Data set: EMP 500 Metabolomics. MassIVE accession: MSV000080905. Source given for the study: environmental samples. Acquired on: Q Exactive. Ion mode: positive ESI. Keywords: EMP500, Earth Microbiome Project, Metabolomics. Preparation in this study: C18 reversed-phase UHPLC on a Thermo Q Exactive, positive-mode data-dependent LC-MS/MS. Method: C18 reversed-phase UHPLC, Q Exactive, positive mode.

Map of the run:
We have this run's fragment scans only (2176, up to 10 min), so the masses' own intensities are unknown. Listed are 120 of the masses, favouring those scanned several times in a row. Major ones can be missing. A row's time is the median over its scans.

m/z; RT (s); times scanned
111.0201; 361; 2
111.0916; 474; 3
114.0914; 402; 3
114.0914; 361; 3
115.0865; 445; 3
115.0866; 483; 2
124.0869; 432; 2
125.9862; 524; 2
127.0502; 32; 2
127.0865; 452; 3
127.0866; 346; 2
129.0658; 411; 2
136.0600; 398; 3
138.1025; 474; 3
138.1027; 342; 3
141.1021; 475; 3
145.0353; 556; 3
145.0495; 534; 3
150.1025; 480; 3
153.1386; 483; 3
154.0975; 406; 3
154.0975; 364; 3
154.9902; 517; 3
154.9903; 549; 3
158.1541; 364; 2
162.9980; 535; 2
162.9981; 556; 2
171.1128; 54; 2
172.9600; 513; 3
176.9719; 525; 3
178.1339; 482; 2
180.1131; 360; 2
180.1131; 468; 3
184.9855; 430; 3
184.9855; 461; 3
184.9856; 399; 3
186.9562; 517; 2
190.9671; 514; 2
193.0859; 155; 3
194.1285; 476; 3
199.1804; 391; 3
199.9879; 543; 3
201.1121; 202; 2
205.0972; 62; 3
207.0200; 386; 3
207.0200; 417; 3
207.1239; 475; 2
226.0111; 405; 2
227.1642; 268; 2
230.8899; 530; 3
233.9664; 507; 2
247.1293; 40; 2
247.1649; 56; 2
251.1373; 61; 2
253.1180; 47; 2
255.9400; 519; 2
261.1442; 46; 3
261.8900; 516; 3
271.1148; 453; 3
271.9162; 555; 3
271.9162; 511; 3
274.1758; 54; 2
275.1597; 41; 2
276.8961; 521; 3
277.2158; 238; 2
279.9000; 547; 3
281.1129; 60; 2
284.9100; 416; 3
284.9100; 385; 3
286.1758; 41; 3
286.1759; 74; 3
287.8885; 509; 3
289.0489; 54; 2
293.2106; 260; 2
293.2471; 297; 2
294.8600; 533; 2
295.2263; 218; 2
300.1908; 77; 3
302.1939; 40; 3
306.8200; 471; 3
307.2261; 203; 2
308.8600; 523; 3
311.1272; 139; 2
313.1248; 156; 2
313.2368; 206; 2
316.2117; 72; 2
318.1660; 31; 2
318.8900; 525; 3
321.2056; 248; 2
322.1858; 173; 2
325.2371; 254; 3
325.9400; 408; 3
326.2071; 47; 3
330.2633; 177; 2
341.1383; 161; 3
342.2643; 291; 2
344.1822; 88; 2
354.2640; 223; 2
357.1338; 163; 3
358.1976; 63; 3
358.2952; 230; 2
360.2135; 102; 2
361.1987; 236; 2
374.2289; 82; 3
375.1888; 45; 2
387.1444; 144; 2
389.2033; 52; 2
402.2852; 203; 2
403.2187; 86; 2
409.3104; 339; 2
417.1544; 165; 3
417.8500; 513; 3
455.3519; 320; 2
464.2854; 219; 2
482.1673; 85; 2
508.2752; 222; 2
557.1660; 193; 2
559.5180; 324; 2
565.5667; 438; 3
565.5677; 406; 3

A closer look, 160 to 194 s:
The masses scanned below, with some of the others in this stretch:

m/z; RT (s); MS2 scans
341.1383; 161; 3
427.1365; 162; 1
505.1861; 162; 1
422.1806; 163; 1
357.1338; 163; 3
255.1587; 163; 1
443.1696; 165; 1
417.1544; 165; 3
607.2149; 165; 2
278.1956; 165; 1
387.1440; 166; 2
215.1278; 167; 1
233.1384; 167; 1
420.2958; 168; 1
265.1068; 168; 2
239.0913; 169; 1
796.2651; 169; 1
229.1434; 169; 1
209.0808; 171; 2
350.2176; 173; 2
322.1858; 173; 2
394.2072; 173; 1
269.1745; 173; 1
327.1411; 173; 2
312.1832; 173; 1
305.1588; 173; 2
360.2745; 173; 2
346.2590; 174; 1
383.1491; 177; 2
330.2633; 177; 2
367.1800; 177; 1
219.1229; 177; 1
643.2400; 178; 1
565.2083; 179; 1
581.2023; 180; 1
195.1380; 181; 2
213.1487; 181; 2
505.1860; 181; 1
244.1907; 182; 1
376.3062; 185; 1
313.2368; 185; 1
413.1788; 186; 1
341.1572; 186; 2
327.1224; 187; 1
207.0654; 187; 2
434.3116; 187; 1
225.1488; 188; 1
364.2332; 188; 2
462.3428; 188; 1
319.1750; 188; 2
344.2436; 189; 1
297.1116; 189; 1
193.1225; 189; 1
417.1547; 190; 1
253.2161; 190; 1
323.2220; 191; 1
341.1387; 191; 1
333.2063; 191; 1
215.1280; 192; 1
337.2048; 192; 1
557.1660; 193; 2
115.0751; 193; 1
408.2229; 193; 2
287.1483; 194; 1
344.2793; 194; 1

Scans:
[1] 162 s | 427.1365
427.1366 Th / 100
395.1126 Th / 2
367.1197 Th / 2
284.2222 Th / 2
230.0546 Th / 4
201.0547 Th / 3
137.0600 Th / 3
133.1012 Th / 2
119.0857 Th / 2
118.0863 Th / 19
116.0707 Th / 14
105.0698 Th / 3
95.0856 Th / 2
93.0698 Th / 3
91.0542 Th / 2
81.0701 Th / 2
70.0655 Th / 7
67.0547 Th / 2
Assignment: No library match. No confident formula. By mass alone: 133.1012 C10H13+, 119.0857 C9H11+, 118.0863 C5H12NO2+, 116.0707 C5H10NO2+, 105.0698 C8H9+, 95.0856 C7H11+, 93.0698 C7H9+, 91.0542 C7H7+, 81.0701 C6H9+, 70.0655 C4H8N+, 67.0547 C5H7+.

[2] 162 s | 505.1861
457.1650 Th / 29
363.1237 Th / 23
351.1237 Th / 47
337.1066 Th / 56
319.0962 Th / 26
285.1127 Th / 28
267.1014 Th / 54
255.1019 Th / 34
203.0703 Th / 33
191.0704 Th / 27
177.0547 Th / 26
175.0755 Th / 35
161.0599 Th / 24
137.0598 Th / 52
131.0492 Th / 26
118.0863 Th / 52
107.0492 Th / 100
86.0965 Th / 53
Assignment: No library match. No confident formula. By mass alone: 118.0863 C5H12NO2+, 86.0965 C5H12N+.

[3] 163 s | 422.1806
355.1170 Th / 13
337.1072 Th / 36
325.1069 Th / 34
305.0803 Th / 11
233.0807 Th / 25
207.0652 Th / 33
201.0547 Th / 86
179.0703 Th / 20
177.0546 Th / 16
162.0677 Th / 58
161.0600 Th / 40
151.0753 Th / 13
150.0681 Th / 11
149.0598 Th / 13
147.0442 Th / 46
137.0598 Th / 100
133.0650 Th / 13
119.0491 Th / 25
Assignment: [M+NH4]+ of C21H24O8; best candidate, uncertain: COC(=O)C=Cc1ccc(OC(CO)C(O)c2ccc(O)c(OC)c2)c(OC)c1.
Structure candidates for C21H24O8 [M+NH4]+, most likely first:
- COC(=O)C=Cc1ccc(OC(CO)C(O)c2ccc(O)c(OC)c2)c(OC)c1, p=0.62
- COC(=O)C=Cc1ccc(Oc2ccc(C(O)C(O)CO)cc2OC)c(OC)c1, p=0.03
- not listed, p=0.35
Fragment ions:
- 119.0491 C8H7O+
- 133.0650 C9H9O+
- 137.0598 C8H9O2+
- 147.0442 C9H7O2+
- 149.0598 C9H9O2+
- 150.0681 C9H10O2+•
- 151.0753 C9H11O2+
- 161.0600 C10H9O2+
- 162.0677 C10H10O2+•
- 177.0546 C10H9O3+
- 179.0703 C10H11O3+
- 201.0547 C12H9O3+
- 207.0652 C11H11O4+
- 233.0807 C13H13O4+ loss of C8H15NO4
- 305.0803 C19H13O4+
- 325.1069 C19H17O5+
- 337.1072 C20H17O5+
- 355.1170 C20H19O6+

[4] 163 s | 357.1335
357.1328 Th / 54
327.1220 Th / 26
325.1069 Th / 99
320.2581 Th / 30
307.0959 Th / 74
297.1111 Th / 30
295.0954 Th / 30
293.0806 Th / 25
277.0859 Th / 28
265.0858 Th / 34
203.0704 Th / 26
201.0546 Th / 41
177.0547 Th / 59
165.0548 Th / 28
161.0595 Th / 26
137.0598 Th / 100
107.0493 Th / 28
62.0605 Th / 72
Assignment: Ion C20H21O6+, likely [M+H]+ of C20H20O6; structure open.
Fragment ions:
- 107.0493 C7H7O+
- 137.0598 C8H9O2+
- 161.0595 C10H9O2+ loss of C10H12O4
- 165.0548 C9H9O3+ loss of C11H12O3
- 177.0547 C10H9O3+ loss of C10H12O3
- 201.0546 C12H9O3+ loss of C8H12O3
- 203.0704 C12H11O3+ loss of C8H10O3
- 265.0858 C17H13O3+ loss of C3H8O3
- 277.0859 C18H13O3+
- 293.0806 C18H13O4+
- 295.0954 C18H15O4+ loss of C2H6O2
- 297.1111 C18H17O4+ loss of C2H4O2
- 307.0959 C19H15O4+
- 325.1069 C19H17O5+ loss of CH4O
- 327.1220 C19H19O5+ loss of CH2O
- 357.1328 C20H21O6+ precursor

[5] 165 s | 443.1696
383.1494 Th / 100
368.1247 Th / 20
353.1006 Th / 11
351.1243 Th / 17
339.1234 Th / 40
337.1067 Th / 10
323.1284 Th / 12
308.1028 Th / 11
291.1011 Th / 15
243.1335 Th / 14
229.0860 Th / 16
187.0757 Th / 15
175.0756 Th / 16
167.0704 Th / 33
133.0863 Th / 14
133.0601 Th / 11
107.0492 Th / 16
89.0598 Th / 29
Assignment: Best ion formula, uncertain: C24H27O8+.
Fragment ions:
- 89.0598 C4H9O2+
- 107.0492 C7H7O+
- 133.0863 C6H13O3+
- 167.0704 C9H11O3+
- 175.0756 C11H11O2+
- 187.0757 C12H11O2+
- 229.0860 C14H13O3+
- 291.1011 C19H15O3+ loss of C5H12O5
- 323.1284 C20H19O4+ loss of C4H8O4
- 337.1067 C20H17O5+ loss of C4H10O3
- 339.1234 C20H19O5+ loss of C4H8O3
- 351.1243 C21H19O5+ loss of C3H8O3
- 353.1006 C20H17O6+ loss of C4H10O2
- 368.1247 C21H20O6+•
- 383.1494 C22H23O6+ loss of C2H4O2

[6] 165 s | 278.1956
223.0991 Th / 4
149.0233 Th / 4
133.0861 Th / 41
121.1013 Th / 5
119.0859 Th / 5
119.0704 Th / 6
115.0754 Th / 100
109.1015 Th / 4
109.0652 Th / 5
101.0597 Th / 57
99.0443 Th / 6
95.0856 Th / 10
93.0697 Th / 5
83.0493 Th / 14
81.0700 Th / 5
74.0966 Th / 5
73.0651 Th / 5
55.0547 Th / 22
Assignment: Ion C13H28NO5+, likely [M+NH4]+ of C13H24O5; structure open. This scan alone may not settle the call.
Structure candidates for C13H24O5 [M+NH4]+, most likely first:
- 9-(4-hydroxybutoxy)-9-oxononanoic acid, O=C(O)CCCCCCCC(=O)OCCCCO, p=0.12
- not listed, p=0.88
Fragment ions:
- 55.0547 C4H7+
- 73.0651 C4H9O+
- 81.0700 C6H9+
- 83.0493 C5H7O+
- 93.0697 C7H9+
- 95.0856 C7H11+
- 99.0443 C5H7O2+
- 101.0597 C5H9O2+ loss of C8H19NO3
- 109.0652 C7H9O+
- 109.1015 C8H13+
- 115.0754 C6H11O2+ loss of C7H17NO3
- 119.0704 C5H11O3+ loss of C8H17NO2
- 119.0859 C9H11+
- 121.1013 C9H13+
- 133.0861 C6H13O3+ loss of C7H15NO2

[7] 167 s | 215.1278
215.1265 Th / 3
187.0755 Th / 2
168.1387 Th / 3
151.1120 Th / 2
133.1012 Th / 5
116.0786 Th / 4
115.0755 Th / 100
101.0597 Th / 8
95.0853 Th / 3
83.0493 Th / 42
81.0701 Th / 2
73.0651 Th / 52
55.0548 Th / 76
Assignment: Best ion formula, uncertain: C11H19O4+.
Fragment ions:
- 55.0548 C4H7+ loss of C7H12O4
- 73.0651 C4H9O+ loss of C7H10O3
- 83.0493 C5H7O+ loss of C6H12O3
- 101.0597 C5H9O2+ loss of C6H10O2
- 115.0755 C6H11O2+ loss of C5H8O2
- 133.1012 C10H13+
- 215.1265 C11H19O4+ precursor

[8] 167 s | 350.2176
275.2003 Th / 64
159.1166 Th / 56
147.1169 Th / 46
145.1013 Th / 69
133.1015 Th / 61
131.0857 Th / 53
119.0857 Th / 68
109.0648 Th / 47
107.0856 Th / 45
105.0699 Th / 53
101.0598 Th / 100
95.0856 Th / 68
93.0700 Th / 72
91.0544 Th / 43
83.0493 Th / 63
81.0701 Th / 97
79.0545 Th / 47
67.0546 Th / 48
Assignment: Best ion formula, uncertain: C16H32NO7+.
Fragment ions:
- 67.0546 C5H7+
- 79.0545 C6H7+
- 81.0701 C6H9+
- 83.0493 C5H7O+
- 91.0544 C7H7+
- 93.0700 C7H9+
- 95.0856 C7H11+
- 101.0598 C5H9O2+
- 105.0699 C8H9+
- 107.0856 C8H11+
- 109.0648 C7H9O+
- 119.0857 C9H11+
- 131.0857 C10H11+
- 133.1015 C10H13+
- 145.1013 C11H13+
- 147.1169 C11H15+
- 159.1166 C12H15+

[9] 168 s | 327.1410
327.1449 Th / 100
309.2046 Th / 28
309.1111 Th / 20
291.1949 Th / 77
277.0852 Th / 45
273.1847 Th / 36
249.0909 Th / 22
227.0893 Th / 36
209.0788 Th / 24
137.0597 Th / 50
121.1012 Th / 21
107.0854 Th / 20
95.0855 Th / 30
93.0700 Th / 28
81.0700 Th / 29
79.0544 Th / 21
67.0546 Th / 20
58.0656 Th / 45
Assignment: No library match. No confident formula. By mass alone: 121.1012 C9H13+, 107.0854 C8H11+, 95.0855 C7H11+, 93.0700 C7H9+, 81.0700 C6H9+, 79.0544 C6H7+, 67.0546 C5H7+, 58.0656 C3H8N+.

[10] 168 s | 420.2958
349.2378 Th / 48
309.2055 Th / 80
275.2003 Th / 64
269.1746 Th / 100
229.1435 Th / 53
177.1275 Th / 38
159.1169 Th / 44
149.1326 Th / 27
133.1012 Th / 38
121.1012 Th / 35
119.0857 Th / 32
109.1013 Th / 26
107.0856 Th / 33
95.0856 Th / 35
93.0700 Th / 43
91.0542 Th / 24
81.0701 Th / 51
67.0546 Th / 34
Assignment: Ion C21H42NO7+, likely [M+NH4]+ of C21H38O7; structure open.
Fragment ions:
- 67.0546 C5H7+
- 81.0701 C6H9+
- 91.0542 C7H7+
- 93.0700 C7H9+
- 95.0856 C7H11+
- 107.0856 C8H11+
- 109.1013 C8H13+
- 119.0857 C9H11+
- 121.1012 C9H13+
- 133.1012 C10H13+
- 149.1326 C11H17+
- 159.1169 C12H15+
- 177.1275 C12H17O+
- 229.1435 C12H21O4+ loss of C9H21NO3
- 275.2003 C18H27O2+
- 309.2055 C18H29O4+
- 349.2378 C21H33O4+

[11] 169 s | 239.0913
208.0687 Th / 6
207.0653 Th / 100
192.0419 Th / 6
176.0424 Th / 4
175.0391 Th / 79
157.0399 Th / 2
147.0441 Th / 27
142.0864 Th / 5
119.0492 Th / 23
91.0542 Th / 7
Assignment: Likely Methyl sinapate, COC(=O)C=Cc1cc(OC)c(O)c(OC)c1 (C12H14O5, [M+H]+). Class: Cinnamic acids and derivatives.
Structure candidates for C12H14O5 [M+H]+, most likely first:
- Methyl sinapate, COC(=O)C=Cc1cc(OC)c(O)c(OC)c1, p=0.76
- methyl 5-hydroxy-4-methoxy-2-(1-methoxyethenyl)benzoate, C=C(OC)c1cc(OC)c(O)cc1C(=O)OC, p=0.07
- not listed, p=0.17
Fragment ions:
- 91.0542 C7H7+ benzyl/tropylium
- 119.0492 C8H7O+ loss of C4H8O4
- 147.0441 C9H7O2+ coumaroyl acylium
- 175.0391 C10H7O3+
- 207.0653 C11H11O4+ loss of CH4O

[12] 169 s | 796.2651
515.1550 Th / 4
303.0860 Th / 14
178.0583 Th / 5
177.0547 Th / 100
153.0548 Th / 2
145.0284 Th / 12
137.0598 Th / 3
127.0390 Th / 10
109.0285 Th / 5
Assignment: Ion C36H46NO19+, likely [M+NH4]+ of C36H42O19; structure open.
Structure candidates for C36H42O19 [M+NH4]+, most likely first:
- Smilaside a, COc1cc(C=CC(=O)OCC2OC(CO)(OC3OC(COC(C)=O)C(OC(C)=O)C(O)C3O)C(OC(=O)C=Cc3ccc(O)c(OC)c3)C2O)ccc1O, p=0.13
- COc1cc(C=CC(=O)OCC2OC(CO)(OC3OC(COC(C)=O)C(O)C(O)C3OC(C)=O)C(OC(=O)C=Cc3ccc(O)c(OC)c3)C2O)ccc1O, p=0.08
- COc1cc(C=CC(=O)OCC2OC(CO)(OC3OC(COC(C)=O)C(O)C(OC(C)=O)C3O)C(OC(=O)C=Cc3ccc(O)c(OC)c3)C2O)ccc1O, p=0.03
- not listed, p=0.76
Fragment ions:
- 109.0285 C6H5O2+
- 127.0390 C6H7O3+
- 145.0284 C9H5O2+
- 177.0547 C10H9O3+
- 303.0860 C16H15O6+
- 515.1550 C26H27O11+

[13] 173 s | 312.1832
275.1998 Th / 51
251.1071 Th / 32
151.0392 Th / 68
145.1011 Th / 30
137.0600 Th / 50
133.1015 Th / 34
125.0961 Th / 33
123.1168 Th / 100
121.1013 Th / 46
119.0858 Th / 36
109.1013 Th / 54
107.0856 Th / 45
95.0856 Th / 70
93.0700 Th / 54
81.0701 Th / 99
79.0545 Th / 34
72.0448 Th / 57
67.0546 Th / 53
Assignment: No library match. No confident formula. By mass alone: 145.1011 C11H13+, 133.1015 C10H13+, 123.1168 C9H15+, 121.1013 C9H13+, 119.0858 C9H11+, 109.1013 C8H13+, 107.0856 C8H11+, 95.0856 C7H11+, 93.0700 C7H9+, 81.0701 C6H9+, 79.0545 C6H7+, 72.0448 C3H6NO+, 67.0546 C5H7+.

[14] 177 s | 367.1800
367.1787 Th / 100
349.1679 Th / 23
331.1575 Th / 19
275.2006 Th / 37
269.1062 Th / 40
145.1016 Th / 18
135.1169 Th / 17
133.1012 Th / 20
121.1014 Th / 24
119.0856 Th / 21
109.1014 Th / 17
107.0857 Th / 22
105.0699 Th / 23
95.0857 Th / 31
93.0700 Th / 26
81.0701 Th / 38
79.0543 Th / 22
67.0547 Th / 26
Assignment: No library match. Tentative formulas, best first: C17H27N4O3S+, score 0.34. By mass alone: 145.1016 C11H13+, 135.1169 C10H15+, 133.1012 C10H13+, 121.1014 C9H13+, 119.0856 C9H11+, 109.1014 C8H13+, 107.0857 C8H11+, 105.0699 C8H9+, 95.0857 C7H11+, 93.0700 C7H9+, 81.0701 C6H9+, 79.0543 C6H7+, 67.0547 C5H7+.

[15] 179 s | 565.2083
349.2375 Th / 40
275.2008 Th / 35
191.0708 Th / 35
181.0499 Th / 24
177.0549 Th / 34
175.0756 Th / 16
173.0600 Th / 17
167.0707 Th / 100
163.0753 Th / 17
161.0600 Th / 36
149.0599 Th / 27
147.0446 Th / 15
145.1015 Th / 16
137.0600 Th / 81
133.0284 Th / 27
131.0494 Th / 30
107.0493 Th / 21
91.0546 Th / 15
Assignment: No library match. No confident formula. By mass alone: 145.1015 C11H13+, 107.0493 C7H7O+, 91.0546 C7H7+.

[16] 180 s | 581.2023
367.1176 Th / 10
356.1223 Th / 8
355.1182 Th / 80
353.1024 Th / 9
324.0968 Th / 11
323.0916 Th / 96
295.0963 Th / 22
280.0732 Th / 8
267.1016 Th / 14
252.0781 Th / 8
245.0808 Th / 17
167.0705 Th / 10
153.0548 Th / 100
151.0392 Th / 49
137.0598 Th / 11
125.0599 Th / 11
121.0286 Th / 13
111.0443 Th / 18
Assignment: Best ion formula, uncertain: C31H33O11+.
Fragment ions:
- 111.0443 C6H7O2+
- 121.0286 C7H5O2+
- 125.0599 C7H9O2+
- 137.0598 C8H9O2+
- 151.0392 C8H7O3+
- 153.0548 C8H9O3+
- 167.0705 C9H11O3+
- 245.0808 C14H13O4+
- 267.1016 C17H15O3+
- 295.0963 C18H15O4+
- 323.0916 C19H15O5+
- 353.1024 C20H17O6+
- 355.1182 C20H19O6+
- 367.1176 C21H19O6+

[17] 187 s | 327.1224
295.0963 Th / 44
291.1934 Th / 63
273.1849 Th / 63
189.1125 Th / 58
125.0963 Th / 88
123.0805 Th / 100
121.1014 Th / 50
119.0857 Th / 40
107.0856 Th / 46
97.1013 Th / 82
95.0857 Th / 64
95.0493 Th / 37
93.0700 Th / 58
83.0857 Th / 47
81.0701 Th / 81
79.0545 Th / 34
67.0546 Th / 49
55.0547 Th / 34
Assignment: Best ion formula, uncertain: C19H19O5+. This spectrum alone may not be enough to confirm it.
Structure candidates, most likely first:
- COc1cc(C2Oc3ccc(C=CC=O)cc3C2CO)ccc1O as [M+H]+, p=0.12
- COc1cc(C2Oc3c(O)cc(C=CCO)cc3C2CO)ccc1O as [M+H-H2O]+, p=0.04
- not listed, p=0.84
Fragment ions:
- 55.0547 C4H7+
- 67.0546 C5H7+
- 79.0545 C6H7+
- 81.0701 C6H9+
- 83.0857 C6H11+
- 93.0700 C7H9+
- 95.0493 C6H7O+
- 95.0857 C7H11+
- 97.1013 C7H13+
- 107.0856 C8H11+
- 119.0857 C9H11+
- 121.1014 C9H13+
- 123.0805 C8H11O+
- 125.0963 C8H13O+
- 295.0963 C18H15O4+ loss of CH4O

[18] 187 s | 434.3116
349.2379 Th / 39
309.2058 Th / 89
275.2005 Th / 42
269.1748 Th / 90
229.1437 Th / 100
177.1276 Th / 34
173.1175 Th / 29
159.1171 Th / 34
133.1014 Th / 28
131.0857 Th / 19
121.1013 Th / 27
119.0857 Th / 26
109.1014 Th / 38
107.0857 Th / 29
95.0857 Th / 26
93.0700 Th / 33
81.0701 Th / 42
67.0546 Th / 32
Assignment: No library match. Tentative formulas, best first: C22H44NO7+, score 0.26. By mass alone: 173.1175 C9H17O3+, 159.1171 C12H15+, 133.1014 C10H13+, 131.0857 C10H11+, 121.1013 C9H13+, 119.0857 C9H11+, 109.1014 C8H13+, 107.0857 C8H11+, 95.0857 C7H11+, 93.0700 C7H9+, 81.0701 C6H9+, 67.0546 C5H7+.

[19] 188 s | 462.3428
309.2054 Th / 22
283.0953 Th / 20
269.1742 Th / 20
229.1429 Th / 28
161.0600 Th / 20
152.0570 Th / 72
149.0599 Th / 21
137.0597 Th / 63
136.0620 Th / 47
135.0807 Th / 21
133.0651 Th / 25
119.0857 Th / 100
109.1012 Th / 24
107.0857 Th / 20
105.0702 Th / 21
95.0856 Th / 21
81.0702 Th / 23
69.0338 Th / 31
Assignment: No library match. No confident formula. By mass alone: 135.0807 C9H11O+, 119.0857 C9H11+, 109.1012 C8H13+, 107.0857 C8H11+, 105.0702 C8H9+, 95.0856 C7H11+, 81.0702 C6H9+, 69.0338 C4H5O+.

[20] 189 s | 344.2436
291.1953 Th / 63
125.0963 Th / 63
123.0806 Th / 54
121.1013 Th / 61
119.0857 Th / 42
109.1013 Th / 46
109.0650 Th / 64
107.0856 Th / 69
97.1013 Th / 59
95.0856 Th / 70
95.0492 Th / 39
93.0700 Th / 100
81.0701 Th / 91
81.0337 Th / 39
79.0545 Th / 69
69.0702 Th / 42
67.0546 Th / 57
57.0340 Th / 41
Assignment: Tentatively the lipid FA 18:3;O3 (C18H30O5, [M+NH4]+).
Fragment ions:
- 57.0340 C3H5O+
- 67.0546 C5H7+
- 69.0702 C5H9+
- 79.0545 C6H7+
- 81.0337 C5H5O+
- 81.0701 C6H9+
- 93.0700 C7H9+
- 95.0492 C6H7O+
- 95.0856 C7H11+
- 97.1013 C7H13+
- 107.0856 C8H11+
- 109.0650 C7H9O+
- 109.1013 C8H13+
- 119.0857 C9H11+
- 121.1013 C9H13+
- 123.0806 C8H11O+
- 125.0963 C8H13O+
- 291.1953 C18H27O3+ loss of 2 H2O + NH3

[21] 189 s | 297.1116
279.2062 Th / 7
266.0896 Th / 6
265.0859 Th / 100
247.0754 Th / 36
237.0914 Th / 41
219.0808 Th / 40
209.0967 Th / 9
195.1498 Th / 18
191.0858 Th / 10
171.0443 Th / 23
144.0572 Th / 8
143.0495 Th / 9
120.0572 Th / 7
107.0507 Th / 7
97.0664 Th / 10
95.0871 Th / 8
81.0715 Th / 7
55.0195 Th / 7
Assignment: [M+H]+ of C18H16O4; best candidate, uncertain: COC(=O)C=Cc1ccc(C=Cc2ccc(O)c(O)c2)cc1.
Structure candidates for C18H16O4 [M+H]+, most likely first:
- COC(=O)C=Cc1ccc(C=Cc2ccc(O)c(O)c2)cc1, p=0.68
- not listed, p=0.32
Fragment ions:
- 143.0495 C10H7O+ loss of C8H10O3
- 171.0443 C11H7O2+ loss of C7H10O2
- 191.0858 C15H11+ loss of C3H6O4
- 209.0967 C15H13O+ loss of C3H4O3
- 219.0808 C16H11O+ loss of C2H6O3
- 237.0914 C16H13O2+ loss of C2H4O2
- 247.0754 C17H11O2+
- 265.0859 C17H13O3+ loss of CH4O

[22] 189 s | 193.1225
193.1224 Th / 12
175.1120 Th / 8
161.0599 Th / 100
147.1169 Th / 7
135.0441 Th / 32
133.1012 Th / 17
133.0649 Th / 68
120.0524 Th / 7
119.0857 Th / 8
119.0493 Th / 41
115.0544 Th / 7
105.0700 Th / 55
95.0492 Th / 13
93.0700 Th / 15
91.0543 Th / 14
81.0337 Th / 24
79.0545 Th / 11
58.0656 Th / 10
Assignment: Composition C12H17O2+; not identified further. May be an in-source fragment.
Fragment ions:
- 79.0545 C6H7+ loss of C6H10O2
- 81.0337 C5H5O+ loss of C7H12O
- 91.0543 C7H7+ loss of C5H10O2
- 93.0700 C7H9+ loss of C5H8O2
- 95.0492 C6H7O+ loss of C6H10O
- 105.0700 C8H9+ loss of C4H8O2
- 115.0544 C9H7+
- 119.0493 C8H7O+ loss of C4H10O
- 119.0857 C9H11+ loss of C3H6O2
- 133.0649 C9H9O+ loss of C3H8O
- 133.1012 C10H13+ loss of C2H4O2
- 135.0441 C8H7O2+ loss of C4H10
- 147.1169 C11H15+ loss of CH2O2
- 175.1120 C12H15O+ loss of H2O
- 193.1224 C12H17O2+ precursor

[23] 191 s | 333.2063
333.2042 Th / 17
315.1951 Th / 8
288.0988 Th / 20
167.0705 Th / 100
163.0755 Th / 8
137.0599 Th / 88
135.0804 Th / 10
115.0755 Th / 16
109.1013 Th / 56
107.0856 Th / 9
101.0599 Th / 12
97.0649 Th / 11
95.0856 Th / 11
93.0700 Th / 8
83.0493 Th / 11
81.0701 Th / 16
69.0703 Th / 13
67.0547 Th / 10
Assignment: Composition C20H29O4+; not identified further. This scan alone may not settle the call.
Fragment ions:
- 67.0547 C5H7+
- 69.0703 C5H9+
- 81.0701 C6H9+
- 83.0493 C5H7O+
- 93.0700 C7H9+
- 95.0856 C7H11+
- 97.0649 C6H9O+
- 101.0599 C5H9O2+
- 107.0856 C8H11+
- 109.1013 C8H13+
- 115.0755 C6H11O2+
- 135.0804 C9H11O+ loss of C11H18O3
- 137.0599 C8H9O2+ loss of C12H20O2
- 163.0755 C10H11O2+ loss of C10H18O2
- 167.0705 C9H11O3+ loss of C11H18O
- 315.1951 C20H27O3+ loss of H2O
- 333.2042 C20H29O4+ precursor

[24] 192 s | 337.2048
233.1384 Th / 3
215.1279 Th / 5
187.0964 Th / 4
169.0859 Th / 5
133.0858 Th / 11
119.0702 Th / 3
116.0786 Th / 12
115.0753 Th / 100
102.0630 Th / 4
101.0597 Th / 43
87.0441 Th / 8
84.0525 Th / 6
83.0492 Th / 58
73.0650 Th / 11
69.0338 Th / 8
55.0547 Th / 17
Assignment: Ion C15H30NO7+, likely [M+NH4]+ of C15H26O7; structure open. What was isolated is the M+1 isotope of that ion.

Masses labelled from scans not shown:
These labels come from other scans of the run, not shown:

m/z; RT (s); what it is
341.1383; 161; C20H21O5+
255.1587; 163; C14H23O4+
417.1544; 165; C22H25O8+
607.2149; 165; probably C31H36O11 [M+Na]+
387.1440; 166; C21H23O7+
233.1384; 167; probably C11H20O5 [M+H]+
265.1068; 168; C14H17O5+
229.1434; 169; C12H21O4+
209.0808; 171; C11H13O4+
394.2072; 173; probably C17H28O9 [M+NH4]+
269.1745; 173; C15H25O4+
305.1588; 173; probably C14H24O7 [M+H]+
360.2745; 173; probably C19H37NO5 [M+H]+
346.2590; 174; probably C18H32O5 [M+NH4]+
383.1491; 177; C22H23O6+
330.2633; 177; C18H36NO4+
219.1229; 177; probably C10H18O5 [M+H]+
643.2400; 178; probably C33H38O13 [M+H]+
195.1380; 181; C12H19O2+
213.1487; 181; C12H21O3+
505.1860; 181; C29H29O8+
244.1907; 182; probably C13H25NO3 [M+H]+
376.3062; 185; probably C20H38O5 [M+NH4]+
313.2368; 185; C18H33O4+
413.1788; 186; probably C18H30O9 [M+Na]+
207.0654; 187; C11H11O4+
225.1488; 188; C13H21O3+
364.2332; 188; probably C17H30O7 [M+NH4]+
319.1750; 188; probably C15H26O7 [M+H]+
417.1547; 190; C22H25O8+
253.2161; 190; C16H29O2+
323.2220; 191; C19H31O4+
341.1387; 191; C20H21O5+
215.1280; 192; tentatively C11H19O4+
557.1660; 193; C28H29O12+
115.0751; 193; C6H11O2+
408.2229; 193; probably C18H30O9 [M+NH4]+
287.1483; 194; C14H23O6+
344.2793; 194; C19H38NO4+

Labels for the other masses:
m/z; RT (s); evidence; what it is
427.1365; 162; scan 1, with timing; probably [M+Na]+ of the molecule that gives 422.1806 (C21H24O8)
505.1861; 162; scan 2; not assigned
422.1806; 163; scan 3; tentatively COC(=O)C=Cc1ccc(OC(CO)C(O)c2ccc(O)c(OC)c2)c(OC)c1, C21H24O8 [M+NH4]+
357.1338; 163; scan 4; probably C20H20O6 [M+H]+
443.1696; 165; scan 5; tentatively C24H27O8+
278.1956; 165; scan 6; probably C13H24O5 [M+NH4]+
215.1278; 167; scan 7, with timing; probably [M+H-H2O]+ of the molecule that gives 233.1384 (C11H20O5)
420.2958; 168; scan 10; probably C21H38O7 [M+NH4]+
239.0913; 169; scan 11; likely Methyl sinapate, C12H14O5 [M+H]+
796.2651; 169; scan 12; probably C36H42O19 [M+NH4]+
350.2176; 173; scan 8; tentatively C16H32NO7+
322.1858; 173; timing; probably [M+NH4]+ of the molecule that gives 305.1588 (C14H24O7)
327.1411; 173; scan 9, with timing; probably [M+Na]+ of the molecule that gives 305.1588 (C14H24O7)
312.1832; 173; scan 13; not assigned
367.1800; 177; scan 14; not assigned
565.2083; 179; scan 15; not assigned
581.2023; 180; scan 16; tentatively C31H33O11+
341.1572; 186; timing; probably [M+Na]+ of the molecule that gives 319.1750 (C15H26O7)
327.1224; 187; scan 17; tentatively C19H19O5+
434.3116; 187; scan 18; not assigned
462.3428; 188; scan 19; not assigned
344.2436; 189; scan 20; tentatively FA 18:3;O3, C18H30O5 [M+NH4]+
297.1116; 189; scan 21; tentatively COC(=O)C=Cc1ccc(C=Cc2ccc(O)c(O)c2)cc1, C18H16O4 [M+H]+
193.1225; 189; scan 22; C12H17O2+
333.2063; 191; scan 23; probably C20H29O4+
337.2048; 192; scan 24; perhaps an isotope peak of C15H30NO7+

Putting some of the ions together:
- At 163 s, 2 masses probably come from one molecule, tentatively COC(=O)C=Cc1ccc(OC(CO)C(O)c2ccc(O)c(OC)c2)c(OC)c1 (C21H24O8): 422.1806 [M+NH4]+ and 427.1365 [M+Na]+.
- At 167 s, 2 masses probably come from one molecule, C11H20O5: 233.1384 [M+H]+ and 215.1278 [M+H-H2O]+.
- At 173 s, 3 masses probably come from one molecule, C14H24O7: 305.1588 [M+H]+, 327.1411 [M+Na]+ and 322.1858 [M+NH4]+.
- At 188 s, 2 masses probably come from one molecule, C15H26O7: 319.1750 [M+H]+ and 341.1572 [M+Na]+.